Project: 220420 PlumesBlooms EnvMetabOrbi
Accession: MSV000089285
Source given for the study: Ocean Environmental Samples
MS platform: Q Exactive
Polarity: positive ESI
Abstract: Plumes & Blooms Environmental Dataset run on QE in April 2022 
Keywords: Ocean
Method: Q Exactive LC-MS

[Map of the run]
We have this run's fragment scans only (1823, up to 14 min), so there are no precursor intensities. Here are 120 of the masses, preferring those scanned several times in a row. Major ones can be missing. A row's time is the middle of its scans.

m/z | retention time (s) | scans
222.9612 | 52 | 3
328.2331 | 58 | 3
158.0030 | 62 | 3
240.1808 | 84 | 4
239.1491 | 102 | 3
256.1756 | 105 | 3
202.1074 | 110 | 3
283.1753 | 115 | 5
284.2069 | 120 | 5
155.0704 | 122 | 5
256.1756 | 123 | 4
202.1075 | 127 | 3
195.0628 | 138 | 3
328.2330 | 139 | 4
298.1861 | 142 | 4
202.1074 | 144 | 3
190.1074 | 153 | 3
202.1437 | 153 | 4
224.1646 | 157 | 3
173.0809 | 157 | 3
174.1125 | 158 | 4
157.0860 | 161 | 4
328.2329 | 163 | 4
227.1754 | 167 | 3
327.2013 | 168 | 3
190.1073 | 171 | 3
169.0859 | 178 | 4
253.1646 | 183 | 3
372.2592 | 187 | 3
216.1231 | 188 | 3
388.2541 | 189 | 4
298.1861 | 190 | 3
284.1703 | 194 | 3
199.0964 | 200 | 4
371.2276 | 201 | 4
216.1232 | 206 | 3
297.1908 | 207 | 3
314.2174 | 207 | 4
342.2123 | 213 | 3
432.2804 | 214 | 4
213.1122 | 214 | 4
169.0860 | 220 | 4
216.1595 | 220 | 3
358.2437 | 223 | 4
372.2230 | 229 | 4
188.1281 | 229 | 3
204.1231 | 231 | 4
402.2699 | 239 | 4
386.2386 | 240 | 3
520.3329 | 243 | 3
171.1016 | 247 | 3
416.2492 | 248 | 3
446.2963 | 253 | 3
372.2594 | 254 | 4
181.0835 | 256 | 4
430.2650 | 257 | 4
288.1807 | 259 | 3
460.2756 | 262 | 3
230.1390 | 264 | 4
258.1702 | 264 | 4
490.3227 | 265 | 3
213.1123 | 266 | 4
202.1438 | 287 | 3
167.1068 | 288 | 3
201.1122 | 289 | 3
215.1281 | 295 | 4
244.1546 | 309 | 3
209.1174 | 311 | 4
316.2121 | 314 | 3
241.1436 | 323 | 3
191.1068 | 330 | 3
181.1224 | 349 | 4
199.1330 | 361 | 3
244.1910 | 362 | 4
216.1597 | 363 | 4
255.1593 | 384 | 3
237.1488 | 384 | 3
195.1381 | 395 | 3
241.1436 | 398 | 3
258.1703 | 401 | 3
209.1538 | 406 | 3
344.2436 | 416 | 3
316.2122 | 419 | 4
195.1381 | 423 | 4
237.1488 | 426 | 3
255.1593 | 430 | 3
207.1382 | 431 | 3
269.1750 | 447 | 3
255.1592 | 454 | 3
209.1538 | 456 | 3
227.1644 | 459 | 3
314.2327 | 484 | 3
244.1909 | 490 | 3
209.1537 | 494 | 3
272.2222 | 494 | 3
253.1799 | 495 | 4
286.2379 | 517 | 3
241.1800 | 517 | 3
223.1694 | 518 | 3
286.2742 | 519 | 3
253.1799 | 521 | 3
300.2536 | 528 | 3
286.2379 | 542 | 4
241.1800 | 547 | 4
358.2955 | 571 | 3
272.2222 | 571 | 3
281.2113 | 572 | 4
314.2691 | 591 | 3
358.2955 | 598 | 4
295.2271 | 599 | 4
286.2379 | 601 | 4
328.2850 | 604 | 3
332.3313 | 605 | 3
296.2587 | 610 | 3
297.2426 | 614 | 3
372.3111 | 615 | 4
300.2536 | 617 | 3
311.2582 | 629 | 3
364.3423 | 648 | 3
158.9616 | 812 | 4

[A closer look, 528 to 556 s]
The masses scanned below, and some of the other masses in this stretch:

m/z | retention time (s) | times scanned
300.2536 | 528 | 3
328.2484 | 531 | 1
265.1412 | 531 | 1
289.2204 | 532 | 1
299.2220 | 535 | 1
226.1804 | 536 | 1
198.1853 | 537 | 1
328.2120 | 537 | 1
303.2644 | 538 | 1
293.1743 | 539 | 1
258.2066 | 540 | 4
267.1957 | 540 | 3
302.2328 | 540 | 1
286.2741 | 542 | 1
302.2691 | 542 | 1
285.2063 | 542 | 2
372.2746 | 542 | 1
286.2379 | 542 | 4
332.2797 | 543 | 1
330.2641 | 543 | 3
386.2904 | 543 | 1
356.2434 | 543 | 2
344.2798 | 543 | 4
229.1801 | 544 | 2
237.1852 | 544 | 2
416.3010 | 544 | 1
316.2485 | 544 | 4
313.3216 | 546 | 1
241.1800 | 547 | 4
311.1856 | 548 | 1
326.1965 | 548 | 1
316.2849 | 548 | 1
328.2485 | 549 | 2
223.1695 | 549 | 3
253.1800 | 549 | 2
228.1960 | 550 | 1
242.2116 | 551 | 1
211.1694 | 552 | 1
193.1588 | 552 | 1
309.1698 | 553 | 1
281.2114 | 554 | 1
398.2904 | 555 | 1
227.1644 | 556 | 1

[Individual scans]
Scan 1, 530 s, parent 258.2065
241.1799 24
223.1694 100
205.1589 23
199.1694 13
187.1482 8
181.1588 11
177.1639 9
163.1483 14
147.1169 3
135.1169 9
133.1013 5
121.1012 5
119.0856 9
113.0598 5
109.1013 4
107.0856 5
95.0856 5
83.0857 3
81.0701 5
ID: The ion is C14H28NO3+.
Peaks: 81.0701 C6H9+ (C8H19NO3 lost); 95.0856 C7H11+ (C7H17NO3 lost); 107.0856 C8H11+; 109.1013 C8H13+ (C6H15NO3 lost); 113.0598 C6H9O2+ (C8H19NO lost); 119.0856 C9H11+; 135.1169 C10H15+; 163.1483 C12H19+; 177.1639 C13H21+; 181.1588 C12H21O+ (C2H7NO2 lost); 187.1482 C14H19+; 199.1694 C12H23O2+ (C2H5NO lost); 205.1589 C14H21O+ (2 H2O + NH3 lost); 223.1694 C14H23O2+ (H2O + NH3 lost); 241.1799 C14H25O3+ (NH3 lost)

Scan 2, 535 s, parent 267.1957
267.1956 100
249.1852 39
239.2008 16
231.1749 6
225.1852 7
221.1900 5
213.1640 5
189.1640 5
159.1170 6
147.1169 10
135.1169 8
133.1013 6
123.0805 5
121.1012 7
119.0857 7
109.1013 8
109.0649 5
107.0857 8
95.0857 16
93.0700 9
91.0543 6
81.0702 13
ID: Level 3: related to the [M+H]+ ion of a known compound, CC1=C(CCC(C)CC(=O)O)C2(C)CCCC(C)(C)C2C(=O)C1, with -C4H6 (-54.0470 Da). Likely C16H26O3, observed as [M+H]+. The link is tentative.
Peaks: 81.0702 C6H9+ (C10H18O3 lost); 91.0543 C7H7+ (C9H20O3 lost); 93.0700 C7H9+ (C9H18O3 lost); 95.0857 C7H11+ (C9H16O3 lost); 107.0857 C8H11+ (C8H16O3 lost); 109.0649 C7H9O+ (C9H18O2 lost); 109.1013 C8H13+ (C8H14O3 lost); 119.0857 C9H11+ (C7H16O3 lost); 123.0805 C8H11O+ (C8H16O2 lost); 135.1169 C10H15+ (C6H12O3 lost); 147.1169 C11H15+ (C5H12O3 lost); 221.1900 C15H25O+ (CH2O2 lost); 231.1749 C16H23O+ (2 H2O lost); 249.1852 C16H25O2+ (H2O lost); 267.1956 C16H27O3+ precursor

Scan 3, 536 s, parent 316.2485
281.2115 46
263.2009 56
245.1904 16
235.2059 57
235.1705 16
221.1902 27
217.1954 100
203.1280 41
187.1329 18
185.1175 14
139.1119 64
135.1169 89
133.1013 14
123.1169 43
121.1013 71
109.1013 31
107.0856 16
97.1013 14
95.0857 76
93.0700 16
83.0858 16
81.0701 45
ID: The ion is C17H34NO4+.
Peaks: 81.0701 C6H9+; 83.0858 C6H11+; 93.0700 C7H9+; 95.0857 C7H11+; 97.1013 C7H13+; 107.0856 C8H11+; 109.1013 C8H13+; 123.1169 C9H15+ (C8H19NO4 lost); 135.1169 C10H15+; 139.1119 C9H15O+ (C8H19NO3 lost); 185.1175 C10H17O3+ (C7H17NO lost); 187.1329 C10H19O3+ (C7H15NO lost); 203.1280 C10H19O4+ (C7H15N lost); 217.1954 C16H25+; 221.1902 C15H25O+; 235.2059 C16H27O+; 245.1904 C17H25O+; 263.2009 C17H27O2+ (2 H2O + NH3 lost); 281.2115 C17H29O3+ (H2O + NH3 lost)

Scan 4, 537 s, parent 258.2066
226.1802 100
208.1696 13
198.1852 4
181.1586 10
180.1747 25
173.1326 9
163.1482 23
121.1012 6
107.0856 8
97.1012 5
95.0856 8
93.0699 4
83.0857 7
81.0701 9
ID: The ion is C14H28NO3+. Class: Fatty Acyls.
Peaks: 81.0701 C6H9+ (C8H19NO3 lost); 83.0857 C6H11+ (C8H17NO3 lost); 95.0856 C7H11+ (C7H17NO3 lost); 97.1012 C7H13+ (C7H15NO3 lost); 107.0856 C8H11+; 163.1482 C12H19+; 173.1326 C13H17+; 180.1747 C12H22N+ (C2H6O3 lost); 181.1586 C12H21O+ (C2H7NO2 lost); 198.1852 C12H24NO+ (C2H4O2 lost); 208.1696 C13H22NO+; 226.1802 C13H24NO2+ (CH4O lost)

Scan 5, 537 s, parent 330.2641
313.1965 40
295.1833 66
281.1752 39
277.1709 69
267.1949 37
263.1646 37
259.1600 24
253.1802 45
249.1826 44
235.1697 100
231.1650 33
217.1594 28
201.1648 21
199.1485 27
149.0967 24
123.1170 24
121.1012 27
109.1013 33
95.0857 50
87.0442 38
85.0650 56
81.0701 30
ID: The ion is C18H36NO4+.
Peaks: 81.0701 C6H9+; 85.0650 C5H9O+; 87.0442 C4H7O2+; 95.0857 C7H11+; 109.1013 C8H13+; 123.1170 C9H15+; 149.0967 C10H13O+; 199.1485 C15H19+; 201.1648 C15H21+; 217.1594 C15H21O+; 235.1697 C15H23O2+; 253.1802 C15H25O3+; 267.1949 C16H27O3+

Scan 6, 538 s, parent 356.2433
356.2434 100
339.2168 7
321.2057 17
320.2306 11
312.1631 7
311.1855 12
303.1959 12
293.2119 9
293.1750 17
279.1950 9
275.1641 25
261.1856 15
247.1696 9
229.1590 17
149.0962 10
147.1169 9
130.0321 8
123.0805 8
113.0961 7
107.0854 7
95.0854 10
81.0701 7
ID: Best ion formula, uncertain: C19H34NO5+.
Peaks: 81.0701 C6H9+; 95.0854 C7H11+; 107.0854 C8H11+; 113.0961 C7H13O+; 123.0805 C8H11O+; 147.1169 C11H15+; 149.0962 C10H13O+; 229.1590 C16H21O+; 247.1696 C16H23O2+; 261.1856 C17H25O2+; 275.1641 C17H23O3+; 279.1950 C17H27O3+ (C2H7NO2 lost); 293.1750 C17H25O4+; 293.2119 C18H29O3+ (CH5NO2 lost); 303.1959 C19H27O3+ (2 H2O + NH3 lost); 311.1855 C17H27O5+ (C2H7N lost); 321.2057 C19H29O4+ (H2O + NH3 lost); 339.2168 C19H31O5+ (NH3 lost); 356.2434 C19H34NO5+ precursor

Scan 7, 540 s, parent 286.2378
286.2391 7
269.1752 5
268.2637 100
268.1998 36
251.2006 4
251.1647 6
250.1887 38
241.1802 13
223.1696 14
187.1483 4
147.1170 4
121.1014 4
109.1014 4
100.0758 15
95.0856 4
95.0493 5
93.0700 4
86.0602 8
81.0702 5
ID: The ion is C16H32NO3+. This scan alone may not settle the call. Some main peaks are unassigned, so the spectrum may be mixed.

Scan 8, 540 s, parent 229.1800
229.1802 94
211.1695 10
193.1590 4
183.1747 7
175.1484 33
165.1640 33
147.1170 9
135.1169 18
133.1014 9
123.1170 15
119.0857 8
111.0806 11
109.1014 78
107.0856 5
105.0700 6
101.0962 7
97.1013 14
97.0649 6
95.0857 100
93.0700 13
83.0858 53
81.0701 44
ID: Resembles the [M+H-H2O]+ spectrum of Brassylic acid (O=C(O)CCCCCCCCCCCC(=O)O, m/z 227.1642); the precursor differs by +H2. That gives C13H25O3+. Suggests two more hydrogens (a reduced form). The scaffold is a hypothesis.
Peaks: 81.0701 C6H9+ (C7H16O3 lost); 83.0858 C6H11+ (C7H14O3 lost); 93.0700 C7H9+; 95.0857 C7H11+ (C6H14O3 lost); 97.0649 C6H9O+ (C7H16O2 lost); 97.1013 C7H13+ (C6H12O3 lost); 101.0962 C6H13O+ (C7H12O2 lost); 105.0700 C8H9+; 107.0856 C8H11+; 109.1014 C8H13+ (C5H12O3 lost); 111.0806 C7H11O+ (C6H14O2 lost); 119.0857 C9H11+; 123.1170 C9H15+ (C4H10O3 lost); 135.1169 C10H15+; 147.1170 C11H15+; 165.1640 C12H21+ (CH2O2 + H2O lost); 175.1484 C13H19+ (3 H2O lost); 183.1747 C12H23O+ (CH2O2 lost); 193.1590 C13H21O+ (2 H2O lost); 211.1695 C13H23O2+ (H2O lost); 229.1802 C13H25O3+ precursor

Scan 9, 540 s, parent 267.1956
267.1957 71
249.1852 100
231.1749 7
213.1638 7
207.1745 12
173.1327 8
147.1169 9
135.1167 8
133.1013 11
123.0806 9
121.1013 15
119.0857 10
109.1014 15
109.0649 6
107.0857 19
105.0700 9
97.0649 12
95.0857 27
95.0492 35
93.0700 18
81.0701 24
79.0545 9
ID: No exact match. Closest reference: FA 18:2;O3 ([M+H-2H2O]+ 293.2111), shifted by -26.0157 (-C2H2). That gives C16H27O3+. The link is tentative.
Peaks: 79.0545 C6H7+ (C10H20O3 lost); 81.0701 C6H9+ (C10H18O3 lost); 93.0700 C7H9+ (C9H18O3 lost); 95.0492 C6H7O+ (C10H20O2 lost); 95.0857 C7H11+ (C9H16O3 lost); 97.0649 C6H9O+ (C10H18O2 lost); 105.0700 C8H9+ (C8H18O3 lost); 107.0857 C8H11+ (C8H16O3 lost); 109.0649 C7H9O+ (C9H18O2 lost); 109.1014 C8H13+ (C8H14O3 lost); 119.0857 C9H11+ (C7H16O3 lost); 123.0806 C8H11O+ (C8H16O2 lost); 135.1167 C10H15+ (C6H12O3 lost); 147.1169 C11H15+ (C5H12O3 lost); 173.1327 C13H17+; 213.1638 C16H21+ (3 H2O lost); 231.1749 C16H23O+ (2 H2O lost); 249.1852 C16H25O2+ (H2O lost); 267.1957 C16H27O3+ precursor

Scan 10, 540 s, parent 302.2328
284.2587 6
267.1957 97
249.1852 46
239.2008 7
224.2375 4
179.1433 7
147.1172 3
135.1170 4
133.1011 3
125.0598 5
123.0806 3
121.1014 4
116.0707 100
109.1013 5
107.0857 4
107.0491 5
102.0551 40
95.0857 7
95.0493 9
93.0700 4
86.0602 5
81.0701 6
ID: Best ion formula, uncertain: C16H32NO4+.
Peaks: 81.0701 C6H9+; 95.0493 C6H7O+; 95.0857 C7H11+; 107.0491 C7H7O+; 107.0857 C8H11+; 109.1013 C8H13+ (C8H19NO4 lost); 125.0598 C7H9O2+; 224.2375 C15H30N+ (CH2O4 lost); 239.2008 C15H27O2+ (CH5NO2 lost); 249.1852 C16H25O2+ (2 H2O + NH3 lost); 267.1957 C16H27O3+ (H2O + NH3 lost)

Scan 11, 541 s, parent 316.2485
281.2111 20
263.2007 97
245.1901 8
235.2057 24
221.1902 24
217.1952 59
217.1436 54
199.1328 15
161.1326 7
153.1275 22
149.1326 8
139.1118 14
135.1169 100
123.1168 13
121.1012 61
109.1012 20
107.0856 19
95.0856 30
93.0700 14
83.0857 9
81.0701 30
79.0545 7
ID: The ion is C17H34NO4+.
Peaks: 79.0545 C6H7+; 81.0701 C6H9+; 83.0857 C6H11+; 93.0700 C7H9+; 95.0856 C7H11+; 107.0856 C8H11+; 109.1012 C8H13+; 123.1168 C9H15+ (C8H19NO4 lost); 135.1169 C10H15+; 139.1118 C9H15O+ (C8H19NO3 lost); 149.1326 C11H17+; 153.1275 C10H17O+ (C7H17NO3 lost); 161.1326 C12H17+; 199.1328 C11H19O3+ (C6H15NO lost); 217.1436 C11H21O4+ (C6H13N lost); 217.1952 C16H25+; 221.1902 C15H25O+; 235.2057 C16H27O+; 245.1901 C17H25O+; 263.2007 C17H27O2+ (2 H2O + NH3 lost); 281.2111 C17H29O3+ (H2O + NH3 lost)

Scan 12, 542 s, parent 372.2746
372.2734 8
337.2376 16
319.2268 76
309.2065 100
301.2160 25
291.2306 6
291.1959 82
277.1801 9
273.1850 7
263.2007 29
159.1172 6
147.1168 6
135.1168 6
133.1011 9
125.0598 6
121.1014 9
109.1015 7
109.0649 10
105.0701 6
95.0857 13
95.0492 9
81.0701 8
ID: The ion is C20H38NO5+.
Peaks: 81.0701 C6H9+; 95.0492 C6H7O+; 95.0857 C7H11+; 105.0701 C8H9+; 109.0649 C7H9O+; 109.1015 C8H13+; 125.0598 C7H9O2+; 135.1168 C10H15+; 147.1168 C11H15+; 159.1172 C12H15+; 263.2007 C17H27O2+; 273.1850 C18H25O2+; 277.1801 C17H25O3+; 291.1959 C18H27O3+; 301.2160 C20H29O2+; 309.2065 C18H29O4+; 319.2268 C20H31O3+ (2 H2O + NH3 lost); 337.2376 C20H33O4+ (H2O + NH3 lost); 372.2734 C20H38NO5+ precursor

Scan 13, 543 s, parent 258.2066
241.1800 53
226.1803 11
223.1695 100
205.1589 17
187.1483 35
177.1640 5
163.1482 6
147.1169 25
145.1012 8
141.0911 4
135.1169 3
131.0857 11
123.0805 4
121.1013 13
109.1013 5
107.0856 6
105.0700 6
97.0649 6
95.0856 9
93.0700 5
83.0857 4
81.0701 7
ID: The ion is C14H28NO3+.
Peaks: 81.0701 C6H9+ (C8H19NO3 lost); 93.0700 C7H9+; 95.0856 C7H11+ (C7H17NO3 lost); 97.0649 C6H9O+ (C8H19NO2 lost); 105.0700 C8H9+; 107.0856 C8H11+; 109.1013 C8H13+ (C6H15NO3 lost); 131.0857 C10H11+; 145.1012 C11H13+; 147.1169 C11H15+; 163.1482 C12H19+; 177.1640 C13H21+; 187.1483 C14H19+; 205.1589 C14H21O+ (2 H2O + NH3 lost); 223.1695 C14H23O2+ (H2O + NH3 lost); 226.1803 C13H24NO2+ (CH4O lost); 241.1800 C14H25O3+ (NH3 lost)

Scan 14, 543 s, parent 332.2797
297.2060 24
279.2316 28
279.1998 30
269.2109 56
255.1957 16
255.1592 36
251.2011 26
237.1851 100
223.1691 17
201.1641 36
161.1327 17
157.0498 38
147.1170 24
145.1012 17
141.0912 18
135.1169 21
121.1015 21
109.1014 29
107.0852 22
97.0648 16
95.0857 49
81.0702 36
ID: Best ion formula, uncertain: C18H38NO4+.
Peaks: 81.0702 C6H9+; 95.0857 C7H11+; 97.0648 C6H9O+; 107.0852 C8H11+; 109.1014 C8H13+; 135.1169 C10H15+; 141.0912 C8H13O2+; 145.1012 C11H13+; 147.1170 C11H15+; 161.1327 C12H17+; 201.1641 C15H21+; 237.1851 C15H25O2+; 251.2011 C16H27O2+; 255.1957 C15H27O3+; 269.2109 C16H29O3+; 279.2316 C18H31O2+ (2 H2O + NH3 lost)

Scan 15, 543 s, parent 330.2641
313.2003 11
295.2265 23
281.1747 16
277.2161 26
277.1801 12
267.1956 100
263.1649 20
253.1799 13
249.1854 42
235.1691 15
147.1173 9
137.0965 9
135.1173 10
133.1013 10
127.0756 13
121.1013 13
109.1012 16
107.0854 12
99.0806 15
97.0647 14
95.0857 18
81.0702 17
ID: Likely formula C18H32O4 ([M+NH4]+, ion C18H36NO4+).
Peaks: 81.0702 C6H9+; 95.0857 C7H11+; 97.0647 C6H9O+; 99.0806 C6H11O+; 107.0854 C8H11+; 109.1012 C8H13+; 127.0756 C7H11O2+; 135.1173 C10H15+; 137.0965 C9H13O+; 147.1173 C11H15+; 235.1691 C15H23O2+; 249.1854 C16H25O2+; 253.1799 C15H25O3+; 267.1956 C16H27O3+; 277.2161 C18H29O2+ (2 H2O + NH3 lost); 295.2265 C18H31O3+ (H2O + NH3 lost)

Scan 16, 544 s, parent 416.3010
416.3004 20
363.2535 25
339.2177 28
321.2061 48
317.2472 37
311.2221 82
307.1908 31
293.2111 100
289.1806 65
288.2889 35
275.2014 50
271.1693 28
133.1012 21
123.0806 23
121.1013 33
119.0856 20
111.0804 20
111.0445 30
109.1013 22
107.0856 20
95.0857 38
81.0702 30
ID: Best ion formula, uncertain: C22H42NO6+. The call may need more than this one scan.
Peaks: 81.0702 C6H9+; 95.0857 C7H11+; 107.0856 C8H11+; 109.1013 C8H13+; 111.0445 C6H7O2+; 111.0804 C7H11O+; 119.0856 C9H11+; 123.0806 C8H11O+; 311.2221 C18H31O4+ (C4H11NO2 lost); 317.2472 C21H33O2+; 321.2061 C19H29O4+; 339.2177 C19H31O5+; 363.2535 C22H35O4+ (2 H2O + NH3 lost); 416.3004 C22H42NO6+ precursor

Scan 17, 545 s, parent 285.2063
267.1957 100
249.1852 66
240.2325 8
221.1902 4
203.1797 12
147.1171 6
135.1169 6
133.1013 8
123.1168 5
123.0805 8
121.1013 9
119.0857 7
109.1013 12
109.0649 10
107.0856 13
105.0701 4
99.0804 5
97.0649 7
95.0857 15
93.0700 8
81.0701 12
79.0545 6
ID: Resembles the [M+H-H2O]+ spectrum of FA 18:2;O3 (m/z 311.2217); the precursor differs by -C2H2. That gives C16H29O4+. Treat the relationship as a lead only.
Peaks: 79.0545 C6H7+; 81.0701 C6H9+; 93.0700 C7H9+ (C9H20O4 lost); 95.0857 C7H11+ (C9H18O4 lost); 97.0649 C6H9O+ (C10H20O3 lost); 99.0804 C6H11O+ (C10H18O3 lost); 105.0701 C8H9+; 107.0856 C8H11+ (C8H18O4 lost); 109.0649 C7H9O+ (C9H20O3 lost); 109.1013 C8H13+ (C8H16O4 lost); 119.0857 C9H11+; 123.0805 C8H11O+ (C8H18O3 lost); 123.1168 C9H15+ (C7H14O4 lost); 135.1169 C10H15+ (C6H14O4 lost); 147.1171 C11H15+; 203.1797 C15H23+; 249.1852 C16H25O2+ (2 H2O lost); 267.1957 C16H27O3+ (H2O lost)

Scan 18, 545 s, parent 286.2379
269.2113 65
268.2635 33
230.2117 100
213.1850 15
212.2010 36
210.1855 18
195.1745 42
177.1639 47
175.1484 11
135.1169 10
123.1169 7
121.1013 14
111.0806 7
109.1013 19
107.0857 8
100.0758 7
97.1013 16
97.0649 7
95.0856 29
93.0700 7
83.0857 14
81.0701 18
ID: The ion is C16H32NO3+.
Peaks: 81.0701 C6H9+; 83.0857 C6H11+; 93.0700 C7H9+; 95.0856 C7H11+ (C9H21NO3 lost); 97.0649 C6H9O+ (C10H23NO2 lost); 97.1013 C7H13+ (C9H19NO3 lost); 100.0758 C5H10NO+ (C11H22O2 lost); 107.0857 C8H11+; 109.1013 C8H13+ (C8H19NO3 lost); 111.0806 C7H11O+ (C9H21NO2 lost); 123.1169 C9H15+ (C7H17NO3 lost); 135.1169 C10H15+; 175.1484 C13H19+; 177.1639 C13H21+; 195.1745 C13H23O+ (C3H9NO2 lost); 210.1855 C13H24NO+ (C3H8O2 lost); 212.2010 C13H26NO+ (C3H6O2 lost); 213.1850 C13H25O2+ (C3H7NO lost); 230.2117 C13H28NO2+ (C3H4O lost); 269.2113 C16H29O3+ (NH3 lost)

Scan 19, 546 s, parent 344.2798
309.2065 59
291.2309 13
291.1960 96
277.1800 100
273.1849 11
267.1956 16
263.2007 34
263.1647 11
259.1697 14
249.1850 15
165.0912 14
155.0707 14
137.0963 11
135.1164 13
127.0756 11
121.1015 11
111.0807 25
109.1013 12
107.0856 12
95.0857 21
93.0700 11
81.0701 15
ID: Best ion formula, uncertain: C19H38NO4+. Some main peaks are unassigned, so the spectrum may be mixed.

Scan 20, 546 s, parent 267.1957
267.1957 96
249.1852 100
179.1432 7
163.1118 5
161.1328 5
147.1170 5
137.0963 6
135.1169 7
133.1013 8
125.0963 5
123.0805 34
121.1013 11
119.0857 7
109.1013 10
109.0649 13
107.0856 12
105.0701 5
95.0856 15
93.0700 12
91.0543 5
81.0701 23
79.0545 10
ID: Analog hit: FA 18:2;O3 | [M+H-2H2O]+ | delta -26.0157 | -C2H2. Ion formula C16H27O3+. Treat the relationship as a lead only.
Peaks: 79.0545 C6H7+ (C10H20O3 lost); 81.0701 C6H9+ (C10H18O3 lost); 91.0543 C7H7+ (C9H20O3 lost); 93.0700 C7H9+ (C9H18O3 lost); 95.0856 C7H11+ (C9H16O3 lost); 105.0701 C8H9+ (C8H18O3 lost); 107.0856 C8H11+ (C8H16O3 lost); 109.0649 C7H9O+ (C9H18O2 lost); 109.1013 C8H13+ (C8H14O3 lost); 119.0857 C9H11+ (C7H16O3 lost); 123.0805 C8H11O+ (C8H16O2 lost); 125.0963 C8H13O+ (C8H14O2 lost); 135.1169 C10H15+ (C6H12O3 lost); 137.0963 C9H13O+ (C7H14O2 lost); 147.1170 C11H15+ (C5H12O3 lost); 161.1328 C12H17+ (C4H10O3 lost); 163.1118 C11H15O+ (C5H12O2 lost); 249.1852 C16H25O2+ (H2O lost); 267.1957 C16H27O3+ precursor

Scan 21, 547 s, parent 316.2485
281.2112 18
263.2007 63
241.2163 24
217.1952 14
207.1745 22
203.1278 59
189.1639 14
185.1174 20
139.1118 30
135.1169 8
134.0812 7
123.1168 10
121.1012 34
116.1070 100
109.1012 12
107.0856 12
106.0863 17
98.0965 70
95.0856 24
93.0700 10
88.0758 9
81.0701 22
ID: The ion is C17H34NO4+.
Peaks: 81.0701 C6H9+; 93.0700 C7H9+; 95.0856 C7H11+; 107.0856 C8H11+; 109.1012 C8H13+; 123.1168 C9H15+ (C8H19NO4 lost); 135.1169 C10H15+; 139.1118 C9H15O+ (C8H19NO3 lost); 185.1174 C10H17O3+ (C7H17NO lost); 189.1639 C14H21+; 203.1278 C10H19O4+ (C7H15N lost); 207.1745 C14H23O+; 217.1952 C16H25+; 241.2163 C15H29O2+ (C2H5NO2 lost); 263.2007 C17H27O2+ (2 H2O + NH3 lost); 281.2112 C17H29O3+ (H2O + NH3 lost)

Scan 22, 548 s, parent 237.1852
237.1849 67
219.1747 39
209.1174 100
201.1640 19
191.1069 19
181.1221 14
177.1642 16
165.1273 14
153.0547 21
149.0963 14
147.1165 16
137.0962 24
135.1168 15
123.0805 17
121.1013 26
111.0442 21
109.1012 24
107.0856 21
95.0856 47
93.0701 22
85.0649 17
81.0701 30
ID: Likely formula C15H24O2 ([M+H]+, ion C15H25O2+).
Peaks: 81.0701 C6H9+ (C9H16O2 lost); 85.0649 C5H9O+ (C10H16O lost); 93.0701 C7H9+ (C8H16O2 lost); 95.0856 C7H11+ (C8H14O2 lost); 107.0856 C8H11+ (C7H14O2 lost); 109.1012 C8H13+ (C7H12O2 lost); 111.0442 C6H7O2+ (C9H18 lost); 123.0805 C8H11O+ (C7H14O lost); 135.1168 C10H15+ (C5H10O2 lost); 137.0962 C9H13O+ (C6H12O lost); 147.1165 C11H15+ (C4H10O2 lost); 149.0963 C10H13O+ (C5H12O lost); 165.1273 C11H17O+ (C4H8O lost); 177.1642 C13H21+ (C2H4O2 lost); 181.1221 C11H17O2+ (C4H8 lost); 201.1640 C15H21+ (2 H2O lost); 219.1747 C15H23O+ (H2O lost); 237.1849 C15H25O2+ precursor
Chance of each structure for C15H24O2 [M+H]+: Isoacoron, CC1CCC2(CC1=O)C(C)CC(=O)C2C(C)C 0.13; not listed 0.87

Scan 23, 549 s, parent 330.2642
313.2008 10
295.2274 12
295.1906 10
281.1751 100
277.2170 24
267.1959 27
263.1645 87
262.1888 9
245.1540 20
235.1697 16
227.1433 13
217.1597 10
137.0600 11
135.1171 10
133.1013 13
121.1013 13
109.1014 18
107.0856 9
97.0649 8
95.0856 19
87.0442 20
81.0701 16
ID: Likely formula C18H32O4 ([M+NH4]+, ion C18H36NO4+).

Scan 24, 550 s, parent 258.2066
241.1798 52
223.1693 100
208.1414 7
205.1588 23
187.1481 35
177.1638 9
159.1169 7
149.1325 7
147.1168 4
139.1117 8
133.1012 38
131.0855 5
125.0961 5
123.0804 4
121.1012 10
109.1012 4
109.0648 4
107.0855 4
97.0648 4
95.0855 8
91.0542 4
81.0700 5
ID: The ion is C14H28NO3+.
Peaks: 81.0700 C6H9+ (C8H19NO3 lost); 91.0542 C7H7+; 95.0855 C7H11+ (C7H17NO3 lost); 109.0648 C7H9O+; 123.0804 C8H11O+; 125.0961 C8H13O+ (C6H15NO2 lost); 131.0855 C10H11+; 139.1117 C9H15O+ (C5H13NO2 lost); 147.1168 C11H15+; 149.1325 C11H17+; 159.1169 C12H15+; 177.1638 C13H21+; 187.1481 C14H19+; 205.1588 C14H21O+ (2 H2O + NH3 lost); 223.1693 C14H23O2+ (H2O + NH3 lost); 241.1798 C14H25O3+ (NH3 lost)

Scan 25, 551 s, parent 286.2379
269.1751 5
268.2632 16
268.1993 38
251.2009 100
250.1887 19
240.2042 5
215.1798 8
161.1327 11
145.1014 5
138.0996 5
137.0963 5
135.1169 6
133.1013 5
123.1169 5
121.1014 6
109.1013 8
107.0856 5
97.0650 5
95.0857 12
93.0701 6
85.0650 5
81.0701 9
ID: Likely formula C16H28O3 ([M+NH4]+, ion C16H32NO3+).
Peaks: 81.0701 C6H9+; 85.0650 C5H9O+; 93.0701 C7H9+; 95.0857 C7H11+ (C9H21NO3 lost); 97.0650 C6H9O+ (C10H23NO2 lost); 107.0856 C8H11+; 109.1013 C8H13+ (C8H19NO3 lost); 123.1169 C9H15+ (C7H17NO3 lost); 135.1169 C10H15+; 137.0963 C9H13O+; 145.1014 C11H13+; 215.1798 C16H23+; 251.2009 C16H27O2+ (H2O + NH3 lost)

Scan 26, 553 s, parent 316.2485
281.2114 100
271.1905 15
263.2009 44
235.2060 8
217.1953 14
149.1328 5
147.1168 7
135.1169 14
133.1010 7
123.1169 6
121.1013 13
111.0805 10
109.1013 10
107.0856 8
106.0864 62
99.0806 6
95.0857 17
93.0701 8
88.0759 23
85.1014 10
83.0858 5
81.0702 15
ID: The ion is C17H34NO4+.
Peaks: 81.0702 C6H9+; 83.0858 C6H11+; 85.1014 C6H13+; 93.0701 C7H9+; 95.0857 C7H11+; 99.0806 C6H11O+; 107.0856 C8H11+; 109.1013 C8H13+; 111.0805 C7H11O+; 123.1169 C9H15+ (C8H19NO4 lost); 135.1169 C10H15+; 147.1168 C11H15+; 149.1328 C11H17+; 217.1953 C16H25+; 235.2060 C16H27O+; 263.2009 C17H27O2+ (2 H2O + NH3 lost); 271.1905 C15H27O4+ (C2H7N lost); 281.2114 C17H29O3+ (H2O + NH3 lost)

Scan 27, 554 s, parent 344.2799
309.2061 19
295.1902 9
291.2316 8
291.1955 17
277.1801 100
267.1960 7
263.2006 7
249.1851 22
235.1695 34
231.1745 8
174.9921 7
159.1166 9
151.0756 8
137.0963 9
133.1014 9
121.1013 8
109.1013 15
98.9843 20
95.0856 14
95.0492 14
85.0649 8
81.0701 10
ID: Best ion formula, uncertain: C19H38NO4+. This scan alone may not settle the call. Some main peaks are unassigned, so the spectrum may be mixed.

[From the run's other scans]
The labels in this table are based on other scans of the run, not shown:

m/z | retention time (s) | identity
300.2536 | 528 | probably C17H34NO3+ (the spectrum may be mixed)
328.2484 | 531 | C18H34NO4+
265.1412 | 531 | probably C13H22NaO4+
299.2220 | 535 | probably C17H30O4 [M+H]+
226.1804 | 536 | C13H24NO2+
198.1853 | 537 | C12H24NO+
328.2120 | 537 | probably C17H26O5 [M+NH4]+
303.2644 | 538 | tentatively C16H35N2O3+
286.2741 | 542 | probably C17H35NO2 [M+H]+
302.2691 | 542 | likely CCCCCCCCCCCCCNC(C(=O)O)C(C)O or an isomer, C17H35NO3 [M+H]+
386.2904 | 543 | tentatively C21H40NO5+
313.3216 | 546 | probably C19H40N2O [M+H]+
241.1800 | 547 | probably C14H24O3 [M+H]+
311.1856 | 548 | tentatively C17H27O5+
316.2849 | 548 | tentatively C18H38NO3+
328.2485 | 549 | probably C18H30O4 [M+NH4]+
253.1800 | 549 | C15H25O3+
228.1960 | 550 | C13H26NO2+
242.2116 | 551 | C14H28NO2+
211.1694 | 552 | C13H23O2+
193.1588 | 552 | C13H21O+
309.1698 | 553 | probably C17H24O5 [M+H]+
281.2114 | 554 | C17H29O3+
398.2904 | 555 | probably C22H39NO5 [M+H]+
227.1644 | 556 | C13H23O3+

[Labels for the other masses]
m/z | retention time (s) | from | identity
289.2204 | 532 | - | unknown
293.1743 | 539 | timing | probably [M+H-H2O]+ of the molecule that gives 328.2120 (C17H26O5)
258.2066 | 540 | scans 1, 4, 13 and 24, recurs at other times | C14H28NO3+ (perhaps background, or a peak's tail)
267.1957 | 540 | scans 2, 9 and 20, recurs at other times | probably C16H26O3 [M+H]+ (perhaps background, or a peak's tail)
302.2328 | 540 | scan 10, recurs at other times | tentatively C16H32NO4+ (perhaps background, or a peak's tail)
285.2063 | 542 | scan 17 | C16H29O4+
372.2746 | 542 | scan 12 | C20H38NO5+
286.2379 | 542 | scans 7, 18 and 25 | probably C16H28O3 [M+NH4]+
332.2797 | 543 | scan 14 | tentatively C18H38NO4+
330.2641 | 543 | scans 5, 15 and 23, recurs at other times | probably C18H32O4 [M+NH4]+ (perhaps background, or a peak's tail)
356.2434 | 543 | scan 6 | tentatively C19H34NO5+
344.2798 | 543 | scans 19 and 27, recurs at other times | tentatively C19H38NO4+ (the spectrum may be mixed) (perhaps background, or a peak's tail)
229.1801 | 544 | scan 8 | C13H25O3+
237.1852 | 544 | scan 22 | probably C15H24O2 [M+H]+
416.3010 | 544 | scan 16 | tentatively C22H42NO6+
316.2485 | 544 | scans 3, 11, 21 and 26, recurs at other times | C17H34NO4+ (perhaps background, or a peak's tail)
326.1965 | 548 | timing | probably [M+NH4]+ of the molecule that gives 309.1698 (C17H24O5)
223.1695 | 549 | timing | probably [M+H-H2O]+ of the molecule that gives 241.1800 (C14H24O3)

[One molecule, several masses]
- At 537 s, 2 masses probably come from one molecule, C17H26O5: 328.2120 [M+NH4]+ and 293.1743 [M+H-H2O]+.
- At 547 s, 2 masses probably come from one molecule, C14H24O3: 241.1800 [M+H]+ and 223.1695 [M+H-H2O]+.
- At 553 s, 2 masses probably come from one molecule, C17H24O5: 309.1698 [M+H]+ and 326.1965 [M+NH4]+.